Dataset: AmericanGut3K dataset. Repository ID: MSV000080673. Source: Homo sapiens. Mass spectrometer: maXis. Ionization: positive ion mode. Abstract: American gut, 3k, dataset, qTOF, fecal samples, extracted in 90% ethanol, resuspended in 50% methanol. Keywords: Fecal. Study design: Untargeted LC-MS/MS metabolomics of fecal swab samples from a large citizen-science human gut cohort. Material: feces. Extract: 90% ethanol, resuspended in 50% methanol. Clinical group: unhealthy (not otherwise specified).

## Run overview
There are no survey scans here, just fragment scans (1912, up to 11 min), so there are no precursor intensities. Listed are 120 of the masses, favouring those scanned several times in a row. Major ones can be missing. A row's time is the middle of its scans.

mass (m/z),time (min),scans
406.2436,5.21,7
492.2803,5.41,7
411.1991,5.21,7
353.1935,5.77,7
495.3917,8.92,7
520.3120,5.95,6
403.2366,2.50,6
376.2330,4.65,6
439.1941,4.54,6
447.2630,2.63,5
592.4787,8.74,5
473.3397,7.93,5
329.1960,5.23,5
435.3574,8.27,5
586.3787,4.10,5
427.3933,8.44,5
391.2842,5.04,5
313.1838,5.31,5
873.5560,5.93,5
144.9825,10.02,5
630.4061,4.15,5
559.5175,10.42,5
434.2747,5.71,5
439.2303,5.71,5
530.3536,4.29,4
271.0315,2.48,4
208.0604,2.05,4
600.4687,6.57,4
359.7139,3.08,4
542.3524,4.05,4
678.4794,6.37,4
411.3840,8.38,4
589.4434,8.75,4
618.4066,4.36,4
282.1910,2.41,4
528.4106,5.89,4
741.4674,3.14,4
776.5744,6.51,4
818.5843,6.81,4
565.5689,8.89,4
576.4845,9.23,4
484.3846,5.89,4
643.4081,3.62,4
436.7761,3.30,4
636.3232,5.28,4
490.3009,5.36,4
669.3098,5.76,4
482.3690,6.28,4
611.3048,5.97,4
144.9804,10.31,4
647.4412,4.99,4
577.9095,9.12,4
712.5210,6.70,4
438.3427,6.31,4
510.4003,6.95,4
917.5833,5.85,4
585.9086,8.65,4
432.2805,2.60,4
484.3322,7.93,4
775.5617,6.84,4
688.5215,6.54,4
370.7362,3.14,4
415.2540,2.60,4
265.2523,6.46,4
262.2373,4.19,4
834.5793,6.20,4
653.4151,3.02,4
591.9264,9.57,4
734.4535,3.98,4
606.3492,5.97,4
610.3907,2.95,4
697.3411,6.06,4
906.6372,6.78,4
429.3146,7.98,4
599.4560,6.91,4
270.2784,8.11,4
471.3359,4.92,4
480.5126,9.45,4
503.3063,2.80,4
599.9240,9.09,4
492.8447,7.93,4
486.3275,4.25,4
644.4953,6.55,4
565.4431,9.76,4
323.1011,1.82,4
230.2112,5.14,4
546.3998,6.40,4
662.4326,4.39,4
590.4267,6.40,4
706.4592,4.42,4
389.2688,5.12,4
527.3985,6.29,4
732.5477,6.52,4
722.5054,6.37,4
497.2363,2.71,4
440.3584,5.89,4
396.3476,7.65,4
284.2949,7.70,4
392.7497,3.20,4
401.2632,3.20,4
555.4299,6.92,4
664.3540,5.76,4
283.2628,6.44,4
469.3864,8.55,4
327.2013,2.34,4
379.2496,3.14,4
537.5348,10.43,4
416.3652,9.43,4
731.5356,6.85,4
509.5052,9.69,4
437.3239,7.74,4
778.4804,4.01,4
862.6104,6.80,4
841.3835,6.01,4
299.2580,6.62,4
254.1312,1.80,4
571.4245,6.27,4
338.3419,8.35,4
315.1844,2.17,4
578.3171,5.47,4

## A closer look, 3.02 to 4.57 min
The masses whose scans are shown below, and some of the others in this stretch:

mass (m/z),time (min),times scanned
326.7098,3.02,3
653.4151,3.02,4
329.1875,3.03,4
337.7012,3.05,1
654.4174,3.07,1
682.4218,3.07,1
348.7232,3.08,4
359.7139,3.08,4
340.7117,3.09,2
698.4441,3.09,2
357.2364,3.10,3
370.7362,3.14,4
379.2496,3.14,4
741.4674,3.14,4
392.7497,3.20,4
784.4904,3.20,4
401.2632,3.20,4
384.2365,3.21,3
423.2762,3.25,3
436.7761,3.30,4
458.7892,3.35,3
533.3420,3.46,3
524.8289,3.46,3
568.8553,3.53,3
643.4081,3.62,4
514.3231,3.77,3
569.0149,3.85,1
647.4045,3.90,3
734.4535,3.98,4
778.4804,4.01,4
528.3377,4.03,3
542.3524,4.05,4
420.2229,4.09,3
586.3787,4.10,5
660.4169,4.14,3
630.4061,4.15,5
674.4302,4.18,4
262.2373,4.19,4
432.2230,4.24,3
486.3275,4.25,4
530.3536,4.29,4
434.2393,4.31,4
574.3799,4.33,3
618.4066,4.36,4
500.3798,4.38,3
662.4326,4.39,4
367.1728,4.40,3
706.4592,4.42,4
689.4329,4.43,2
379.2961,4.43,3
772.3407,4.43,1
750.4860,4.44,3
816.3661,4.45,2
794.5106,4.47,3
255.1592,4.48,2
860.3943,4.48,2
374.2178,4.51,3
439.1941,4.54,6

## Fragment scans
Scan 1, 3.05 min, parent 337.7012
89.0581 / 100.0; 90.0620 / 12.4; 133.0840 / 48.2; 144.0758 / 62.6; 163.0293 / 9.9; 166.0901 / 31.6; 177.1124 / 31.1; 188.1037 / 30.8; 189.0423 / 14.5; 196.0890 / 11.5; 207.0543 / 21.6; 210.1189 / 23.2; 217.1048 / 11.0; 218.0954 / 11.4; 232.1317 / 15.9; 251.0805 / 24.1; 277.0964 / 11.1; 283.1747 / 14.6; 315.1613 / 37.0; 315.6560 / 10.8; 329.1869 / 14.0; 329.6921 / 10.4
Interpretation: Unassigned.

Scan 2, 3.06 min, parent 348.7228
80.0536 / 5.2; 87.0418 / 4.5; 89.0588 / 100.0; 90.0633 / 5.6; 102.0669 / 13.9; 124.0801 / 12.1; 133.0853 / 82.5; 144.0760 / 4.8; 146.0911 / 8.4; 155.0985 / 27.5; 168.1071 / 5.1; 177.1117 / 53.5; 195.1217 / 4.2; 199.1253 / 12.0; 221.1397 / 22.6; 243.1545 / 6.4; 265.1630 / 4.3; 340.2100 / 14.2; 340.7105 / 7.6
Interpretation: Low-mass fragments fit 146.0911 C5H12N3O2+, 89.0588 C4H9O2+. Often a marker: 89.0588 (polyethylene glycol unit); isomers are possible.

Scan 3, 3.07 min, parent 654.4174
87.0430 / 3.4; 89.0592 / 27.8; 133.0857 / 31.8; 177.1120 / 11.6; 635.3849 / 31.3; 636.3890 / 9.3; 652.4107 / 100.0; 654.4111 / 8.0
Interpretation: Tentatively HO-PEG14-OH, OCCOCCOCCOCCOCCOCCOCCOCCOCCOCCOCCOCCOCCOCCO (C28H58O15, [M+NH4]+). What was isolated is the M+2 isotope of that ion. Confidence 0.61.

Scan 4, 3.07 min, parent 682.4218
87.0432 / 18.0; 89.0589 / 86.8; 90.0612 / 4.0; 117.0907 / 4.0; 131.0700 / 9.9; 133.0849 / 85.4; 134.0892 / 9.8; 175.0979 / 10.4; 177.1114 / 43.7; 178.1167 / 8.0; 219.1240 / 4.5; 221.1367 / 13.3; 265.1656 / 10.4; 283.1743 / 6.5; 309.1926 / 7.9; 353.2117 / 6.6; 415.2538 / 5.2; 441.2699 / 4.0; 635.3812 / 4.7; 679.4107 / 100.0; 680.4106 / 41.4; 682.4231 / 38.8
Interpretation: C29H64NO16+; most likely C29H60O16 as [M+NH4]+. No structure assigned. Confidence 0.85.
Peak formulas, by exact mass: m/z 682.4231 precursor; m/z 635.3812 C28H59O15+ loss of CH5NO; m/z 415.2538 C18H39O10+; m/z 353.2117 C23H29O3+; m/z 283.1743 C12H27O7+; m/z 265.1656 C12H25O6+; m/z 221.1367 C10H21O5+; m/z 175.0979 C11H13NO+•; m/z 131.0700 C6H11O3+; m/z 117.0907 C6H13O2+; m/z 89.0589 C4H9O2+; m/z 87.0432 C4H7O2+

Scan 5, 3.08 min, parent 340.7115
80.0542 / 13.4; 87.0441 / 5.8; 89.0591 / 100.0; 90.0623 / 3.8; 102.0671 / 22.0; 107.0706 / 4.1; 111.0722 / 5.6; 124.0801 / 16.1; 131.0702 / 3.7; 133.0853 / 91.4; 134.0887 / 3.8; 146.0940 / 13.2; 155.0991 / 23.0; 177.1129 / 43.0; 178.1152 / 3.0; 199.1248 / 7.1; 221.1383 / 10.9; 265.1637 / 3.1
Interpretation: Low-mass fragments fit 89.0591 C4H9O2+, 87.0441 C4H7O2+. Often a marker: 89.0591 (polyethylene glycol unit); isomers are possible.

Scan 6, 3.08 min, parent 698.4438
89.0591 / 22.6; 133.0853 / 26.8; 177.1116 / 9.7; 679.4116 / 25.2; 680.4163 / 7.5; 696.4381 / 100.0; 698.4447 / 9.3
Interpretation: Tentatively HO-PEG15-OH, OCCOCCOCCOCCOCCOCCOCCOCCOCCOCCOCCOCCOCCOCCOCCO (C30H62O16, [M+NH4]+). What was isolated is the M+2 isotope of that ion. Confidence 0.66.

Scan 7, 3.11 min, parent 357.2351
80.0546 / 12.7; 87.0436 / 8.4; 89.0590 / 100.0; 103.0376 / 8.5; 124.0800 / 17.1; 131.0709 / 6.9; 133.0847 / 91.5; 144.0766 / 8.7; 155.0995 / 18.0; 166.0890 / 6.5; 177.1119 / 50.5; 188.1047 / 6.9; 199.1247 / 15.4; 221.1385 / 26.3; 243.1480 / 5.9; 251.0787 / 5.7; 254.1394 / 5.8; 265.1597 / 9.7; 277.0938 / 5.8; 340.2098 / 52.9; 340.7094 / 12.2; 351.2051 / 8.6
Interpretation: Low-mass fragments fit 131.0709 C6H11O3+, 89.0590 C4H9O2+, 87.0436 C4H7O2+. Often a marker: 89.0590 (polyethylene glycol unit); isomers are possible.

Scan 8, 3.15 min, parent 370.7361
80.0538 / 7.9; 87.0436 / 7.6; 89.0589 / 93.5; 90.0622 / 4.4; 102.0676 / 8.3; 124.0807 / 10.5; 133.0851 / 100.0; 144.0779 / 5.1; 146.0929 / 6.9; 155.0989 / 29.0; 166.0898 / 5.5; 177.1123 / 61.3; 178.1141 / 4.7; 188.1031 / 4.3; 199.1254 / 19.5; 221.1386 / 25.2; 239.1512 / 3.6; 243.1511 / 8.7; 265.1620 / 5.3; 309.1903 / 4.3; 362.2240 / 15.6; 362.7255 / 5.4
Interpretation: Low-mass fragments fit 89.0589 C4H9O2+, 87.0436 C4H7O2+. Often a marker: 89.0589 (polyethylene glycol unit); isomers are possible.

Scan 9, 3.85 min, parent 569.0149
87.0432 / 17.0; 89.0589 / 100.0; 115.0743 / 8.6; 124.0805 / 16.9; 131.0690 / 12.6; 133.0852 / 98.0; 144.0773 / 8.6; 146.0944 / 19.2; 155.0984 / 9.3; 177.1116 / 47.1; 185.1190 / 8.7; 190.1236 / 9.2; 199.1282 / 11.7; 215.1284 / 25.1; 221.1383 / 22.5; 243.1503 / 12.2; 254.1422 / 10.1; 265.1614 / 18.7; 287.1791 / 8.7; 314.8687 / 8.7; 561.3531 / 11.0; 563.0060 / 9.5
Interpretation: Low-mass fragments fit 89.0589 C4H9O2+, 87.0432 C4H7O2+. Often a marker: 89.0589 (polyethylene glycol unit); isomers are possible.

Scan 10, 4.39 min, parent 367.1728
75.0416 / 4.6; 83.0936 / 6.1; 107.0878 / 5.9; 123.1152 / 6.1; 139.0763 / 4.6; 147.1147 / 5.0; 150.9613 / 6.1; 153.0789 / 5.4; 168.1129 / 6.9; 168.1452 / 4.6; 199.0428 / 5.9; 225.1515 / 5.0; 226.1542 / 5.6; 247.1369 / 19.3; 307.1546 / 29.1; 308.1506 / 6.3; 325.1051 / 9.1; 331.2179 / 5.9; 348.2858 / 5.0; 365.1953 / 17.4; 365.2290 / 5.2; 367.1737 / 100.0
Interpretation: Best ion formula, uncertain: C17H28NaO7+. A better scan would help confirm this.

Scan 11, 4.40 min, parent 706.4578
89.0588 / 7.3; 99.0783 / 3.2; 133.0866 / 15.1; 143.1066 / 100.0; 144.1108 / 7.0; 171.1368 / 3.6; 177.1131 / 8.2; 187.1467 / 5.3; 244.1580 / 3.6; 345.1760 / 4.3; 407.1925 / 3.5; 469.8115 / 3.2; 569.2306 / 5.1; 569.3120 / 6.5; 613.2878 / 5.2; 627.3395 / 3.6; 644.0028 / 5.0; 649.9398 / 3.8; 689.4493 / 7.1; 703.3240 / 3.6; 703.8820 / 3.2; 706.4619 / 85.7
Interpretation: Best ion formula, uncertain: C32H68NO15+. A better scan would help confirm this. Confidence 0.82.
Peak formulas, by exact mass: m/z 706.4619 precursor; m/z 345.1760 C13H29O10+; m/z 187.1467 C14H19+; m/z 143.1066 C8H15O2+; m/z 89.0588 C4H9O2+

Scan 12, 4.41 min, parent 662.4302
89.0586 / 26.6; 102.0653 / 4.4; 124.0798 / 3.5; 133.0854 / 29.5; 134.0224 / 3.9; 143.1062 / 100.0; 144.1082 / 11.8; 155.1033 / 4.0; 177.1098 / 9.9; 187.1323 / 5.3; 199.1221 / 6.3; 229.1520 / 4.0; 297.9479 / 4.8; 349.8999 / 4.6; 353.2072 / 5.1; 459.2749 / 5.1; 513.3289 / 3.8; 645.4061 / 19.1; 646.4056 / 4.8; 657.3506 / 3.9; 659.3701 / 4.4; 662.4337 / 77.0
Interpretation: Tentatively CCCCCC(=O)OCCOCCOCCOCCOCCOCCOCCOCCOCCOCCOCCOCCO (C30H60O14, [M+NH4]+). Confidence 0.66.
Candidates for C30H60O14 [M+NH4]+, with the chance of each: CCCCCC(=O)OCCOCCOCCOCCOCCOCCOCCOCCOCCOCCOCCOCCO, p=66%; not listed, p=34%
Peak formulas, by exact mass: m/z 662.4337 precursor; m/z 645.4061 C30H61O14+ loss of NH3; m/z 187.1323 C10H19O3+; m/z 143.1062 C8H15O2+; m/z 89.0586 C4H9O2+

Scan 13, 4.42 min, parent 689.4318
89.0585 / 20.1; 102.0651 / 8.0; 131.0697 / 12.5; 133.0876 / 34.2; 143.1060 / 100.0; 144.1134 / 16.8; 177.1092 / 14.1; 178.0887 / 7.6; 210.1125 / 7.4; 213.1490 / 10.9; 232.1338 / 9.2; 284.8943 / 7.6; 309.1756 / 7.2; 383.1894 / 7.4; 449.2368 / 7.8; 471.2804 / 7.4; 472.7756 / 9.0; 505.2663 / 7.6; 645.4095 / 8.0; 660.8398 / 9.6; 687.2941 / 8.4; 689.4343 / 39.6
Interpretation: Best ion formula, uncertain: C32H65O15+. Another ion of the same compound would help confirm this. Confidence 0.80.
Peak formulas, by exact mass: m/z 689.4343 precursor; m/z 471.2804 C21H43O11+; m/z 383.1894 C16H31O10+; m/z 213.1490 C12H21O3+; m/z 143.1060 C8H15O2+; m/z 131.0697 C6H11O3+

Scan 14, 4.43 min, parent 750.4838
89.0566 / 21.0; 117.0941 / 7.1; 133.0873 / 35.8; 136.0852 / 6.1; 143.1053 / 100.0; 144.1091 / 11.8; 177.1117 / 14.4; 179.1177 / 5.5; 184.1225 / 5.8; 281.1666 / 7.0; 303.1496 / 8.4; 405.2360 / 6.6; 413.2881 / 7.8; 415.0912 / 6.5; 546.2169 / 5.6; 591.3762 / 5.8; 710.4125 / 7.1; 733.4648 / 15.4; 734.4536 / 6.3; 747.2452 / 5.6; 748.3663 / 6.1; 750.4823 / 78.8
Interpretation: Best ion formula, uncertain: C34H72NO16+. A better scan would help confirm this. Confidence 0.87.
Peak formulas, by exact mass: m/z 750.4823 precursor; m/z 734.4536 C33H68NO16+ loss of CH4; m/z 143.1053 C8H15O2+

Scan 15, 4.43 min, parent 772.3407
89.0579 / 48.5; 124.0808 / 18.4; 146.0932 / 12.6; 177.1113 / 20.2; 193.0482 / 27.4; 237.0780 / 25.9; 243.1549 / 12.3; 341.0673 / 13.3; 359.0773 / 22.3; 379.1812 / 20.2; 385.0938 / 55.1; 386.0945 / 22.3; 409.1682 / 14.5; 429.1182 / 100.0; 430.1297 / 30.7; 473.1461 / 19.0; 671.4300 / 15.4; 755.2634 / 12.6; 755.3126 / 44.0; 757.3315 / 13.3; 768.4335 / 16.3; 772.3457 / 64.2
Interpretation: Losses from the precursor: NH3 to 755.3126.

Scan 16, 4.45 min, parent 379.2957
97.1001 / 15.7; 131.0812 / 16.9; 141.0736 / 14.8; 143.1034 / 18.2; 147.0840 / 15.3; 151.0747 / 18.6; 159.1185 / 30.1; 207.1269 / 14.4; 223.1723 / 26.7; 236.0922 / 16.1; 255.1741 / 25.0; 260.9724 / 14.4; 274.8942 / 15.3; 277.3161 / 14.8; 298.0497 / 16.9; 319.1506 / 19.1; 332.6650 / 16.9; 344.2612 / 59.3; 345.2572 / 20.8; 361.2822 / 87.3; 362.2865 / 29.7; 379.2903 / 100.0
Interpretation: Low-mass fragments fit 131.0812 C5H11N2O2+, 97.1001 C7H13+.

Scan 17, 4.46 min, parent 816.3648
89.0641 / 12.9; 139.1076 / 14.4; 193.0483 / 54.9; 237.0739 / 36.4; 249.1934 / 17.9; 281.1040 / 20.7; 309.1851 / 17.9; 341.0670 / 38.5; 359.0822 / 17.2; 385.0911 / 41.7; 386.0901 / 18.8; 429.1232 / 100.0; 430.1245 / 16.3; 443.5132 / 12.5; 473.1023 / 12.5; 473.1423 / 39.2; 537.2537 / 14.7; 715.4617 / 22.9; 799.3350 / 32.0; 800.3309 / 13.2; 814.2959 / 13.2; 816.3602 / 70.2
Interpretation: Best ion formula, uncertain: C38H58NO18+. Confidence 0.58.
Peak formulas, by exact mass: m/z 816.3602 precursor; m/z 800.3309 C37H54NO18+ loss of CH4; m/z 799.3350 C38H55O18+ loss of NH3; m/z 537.2537 C24H41O13+; m/z 473.1023 C15H23NO16+•; m/z 429.1232 C15H25O14+; m/z 386.0901 C12H20NO13+; m/z 385.0911 C20H17O8+; m/z 359.0822 C11H19O13+; m/z 309.1851 C21H25O2+; m/z 281.1040 C17H15NO3+•; m/z 237.0739 C12H13O5+; m/z 193.0483 C10H9O4+

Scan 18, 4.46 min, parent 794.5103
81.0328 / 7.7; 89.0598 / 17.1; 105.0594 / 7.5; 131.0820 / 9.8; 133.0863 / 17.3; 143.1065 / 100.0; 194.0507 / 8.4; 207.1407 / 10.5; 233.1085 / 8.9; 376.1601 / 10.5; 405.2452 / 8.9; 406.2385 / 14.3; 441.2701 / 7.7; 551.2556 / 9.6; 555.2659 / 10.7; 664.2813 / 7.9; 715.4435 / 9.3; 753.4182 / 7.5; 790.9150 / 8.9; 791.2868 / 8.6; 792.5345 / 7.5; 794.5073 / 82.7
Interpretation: Low-mass fragments fit 89.0598 C4H9O2+. Often a marker: 89.0598 (polyethylene glycol unit); isomers are possible.

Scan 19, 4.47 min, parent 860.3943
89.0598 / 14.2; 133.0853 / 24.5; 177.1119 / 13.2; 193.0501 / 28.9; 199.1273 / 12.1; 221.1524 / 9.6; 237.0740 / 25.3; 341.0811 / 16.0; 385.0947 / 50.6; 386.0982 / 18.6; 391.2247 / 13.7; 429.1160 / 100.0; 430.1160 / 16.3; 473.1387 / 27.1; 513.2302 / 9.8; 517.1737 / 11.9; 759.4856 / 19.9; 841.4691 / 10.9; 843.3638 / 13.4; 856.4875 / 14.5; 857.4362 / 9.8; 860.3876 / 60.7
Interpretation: Losses from the precursor: NH3 to 843.3638. Low-mass fragments fit 89.0598 C4H9O2+.

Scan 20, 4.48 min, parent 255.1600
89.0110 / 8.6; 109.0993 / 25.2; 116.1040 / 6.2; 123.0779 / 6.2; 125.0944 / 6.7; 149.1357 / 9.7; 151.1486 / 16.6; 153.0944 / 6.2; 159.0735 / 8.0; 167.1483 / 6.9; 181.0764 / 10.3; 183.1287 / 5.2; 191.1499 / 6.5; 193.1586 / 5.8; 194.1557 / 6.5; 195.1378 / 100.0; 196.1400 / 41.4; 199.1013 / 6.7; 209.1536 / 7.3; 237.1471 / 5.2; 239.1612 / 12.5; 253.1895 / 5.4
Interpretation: Best ion formula, uncertain: C14H23O4+. Confidence 0.60.
Peak formulas, by exact mass: m/z 237.1471 C14H21O3+ loss of H2O; m/z 209.1536 C13H21O2+ loss of CH2O2; m/z 195.1378 C12H19O2+ loss of C2H4O2; m/z 193.1586 C13H21O+ loss of CH2O3; m/z 151.1486 C11H19+ loss of C3H4O4

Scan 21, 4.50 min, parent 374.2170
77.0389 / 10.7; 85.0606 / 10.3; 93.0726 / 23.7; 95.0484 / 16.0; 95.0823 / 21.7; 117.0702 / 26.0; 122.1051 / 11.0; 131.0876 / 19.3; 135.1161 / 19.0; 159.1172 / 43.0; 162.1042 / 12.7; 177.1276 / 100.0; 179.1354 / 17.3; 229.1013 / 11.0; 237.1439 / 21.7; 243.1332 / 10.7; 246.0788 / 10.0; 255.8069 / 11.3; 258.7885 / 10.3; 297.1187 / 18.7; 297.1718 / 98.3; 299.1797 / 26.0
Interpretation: Best ion formula, uncertain: C18H32NO7+.

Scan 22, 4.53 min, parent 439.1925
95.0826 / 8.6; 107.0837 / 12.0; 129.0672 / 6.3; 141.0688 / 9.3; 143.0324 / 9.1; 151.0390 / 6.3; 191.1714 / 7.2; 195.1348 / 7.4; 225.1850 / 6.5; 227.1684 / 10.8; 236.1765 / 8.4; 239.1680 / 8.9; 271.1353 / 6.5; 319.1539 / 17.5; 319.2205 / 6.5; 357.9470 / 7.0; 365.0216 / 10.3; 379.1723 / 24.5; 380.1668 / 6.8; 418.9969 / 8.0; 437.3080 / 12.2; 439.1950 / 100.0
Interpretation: Best ion formula, uncertain: C20H32NaO9+. A better scan would help confirm this.

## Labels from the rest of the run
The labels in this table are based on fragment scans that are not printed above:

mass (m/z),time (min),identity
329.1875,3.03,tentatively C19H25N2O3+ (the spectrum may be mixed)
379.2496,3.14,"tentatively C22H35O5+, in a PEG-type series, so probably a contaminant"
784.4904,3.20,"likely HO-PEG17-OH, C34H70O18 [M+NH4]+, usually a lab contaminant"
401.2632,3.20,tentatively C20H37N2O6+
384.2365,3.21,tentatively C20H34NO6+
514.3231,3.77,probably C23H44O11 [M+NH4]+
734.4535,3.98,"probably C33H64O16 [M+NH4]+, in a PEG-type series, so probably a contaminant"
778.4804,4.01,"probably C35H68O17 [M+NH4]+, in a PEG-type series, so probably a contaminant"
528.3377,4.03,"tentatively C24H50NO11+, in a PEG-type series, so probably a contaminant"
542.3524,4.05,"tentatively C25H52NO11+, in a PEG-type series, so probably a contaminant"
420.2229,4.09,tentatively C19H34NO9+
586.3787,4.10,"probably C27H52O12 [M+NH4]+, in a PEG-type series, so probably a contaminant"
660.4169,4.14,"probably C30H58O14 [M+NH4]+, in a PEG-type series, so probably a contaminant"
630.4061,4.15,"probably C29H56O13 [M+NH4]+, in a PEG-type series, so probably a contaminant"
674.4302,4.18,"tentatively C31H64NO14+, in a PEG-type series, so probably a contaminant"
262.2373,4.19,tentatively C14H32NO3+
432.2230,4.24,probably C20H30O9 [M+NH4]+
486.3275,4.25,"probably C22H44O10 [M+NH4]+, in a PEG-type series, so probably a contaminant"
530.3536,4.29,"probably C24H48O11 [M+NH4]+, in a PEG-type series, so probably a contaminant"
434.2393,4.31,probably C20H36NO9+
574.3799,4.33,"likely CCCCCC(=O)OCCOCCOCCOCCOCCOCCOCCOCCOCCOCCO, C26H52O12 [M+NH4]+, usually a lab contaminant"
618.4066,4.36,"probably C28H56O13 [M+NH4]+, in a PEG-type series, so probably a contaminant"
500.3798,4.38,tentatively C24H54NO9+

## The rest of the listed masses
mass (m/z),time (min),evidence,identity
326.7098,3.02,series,"likely a PEG-type polymer or detergent, in a series with steps of C2H4O"
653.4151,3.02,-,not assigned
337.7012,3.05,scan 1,not assigned
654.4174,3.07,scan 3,perhaps an isotope peak of C28H62NO15+
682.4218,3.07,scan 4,"probably C29H60O16 [M+NH4]+, in a PEG-type series, so probably a contaminant"
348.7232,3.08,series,"likely a PEG-type polymer or detergent, in a series with steps of C2H4O"
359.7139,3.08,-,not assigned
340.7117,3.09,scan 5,not assigned
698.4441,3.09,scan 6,perhaps an isotope peak of C30H66NO16+
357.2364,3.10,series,"likely a PEG-type polymer or detergent, in a series with steps of C2H4O"
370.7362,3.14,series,"likely a PEG-type polymer or detergent, in a series with steps of C2H4O"
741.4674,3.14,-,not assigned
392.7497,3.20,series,"likely a PEG-type polymer or detergent, in a series with steps of C2H4O"
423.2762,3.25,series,"likely a PEG-type polymer or detergent, in a series with steps of C2H4O"
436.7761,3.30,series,"likely a PEG-type polymer or detergent, in a series with steps of C2H4O"
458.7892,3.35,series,"likely a PEG-type polymer or detergent, in a series with steps of C2H4O"
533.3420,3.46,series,"likely a PEG-type polymer or detergent, in a series with steps of C2H4O"
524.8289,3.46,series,"likely a PEG-type polymer or detergent, in a series with steps of C2H4O"
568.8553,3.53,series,"likely a PEG-type polymer or detergent, in a series with steps of C2H4O"
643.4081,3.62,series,"likely a PEG-type polymer or detergent, in a series with steps of C2H4O"
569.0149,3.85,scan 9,not assigned
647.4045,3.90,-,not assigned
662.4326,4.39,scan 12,"tentatively CCCCCC(=O)OCCOCCOCCOCCOCCOCCOCCOCCOCCOCCOCCOCCO, C30H60O14 [M+NH4]+, usually a lab contaminant"
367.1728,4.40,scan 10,tentatively C17H28NaO7+
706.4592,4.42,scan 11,"tentatively C32H68NO15+, in a PEG-type series, so probably a contaminant"
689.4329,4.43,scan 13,"tentatively C32H65O15+, in a PEG-type series, so probably a contaminant"
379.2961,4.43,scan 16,not assigned
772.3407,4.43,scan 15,not assigned
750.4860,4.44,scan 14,"tentatively C34H72NO16+, in a PEG-type series, so probably a contaminant"
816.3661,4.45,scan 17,tentatively C38H58NO18+
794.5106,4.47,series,"likely a PEG-type polymer or detergent, in a series with steps of C2H4O"
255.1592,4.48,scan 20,tentatively C14H23O4+
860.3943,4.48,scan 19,not assigned
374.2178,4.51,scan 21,tentatively C18H32NO7+
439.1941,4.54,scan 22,tentatively C20H32NaO9+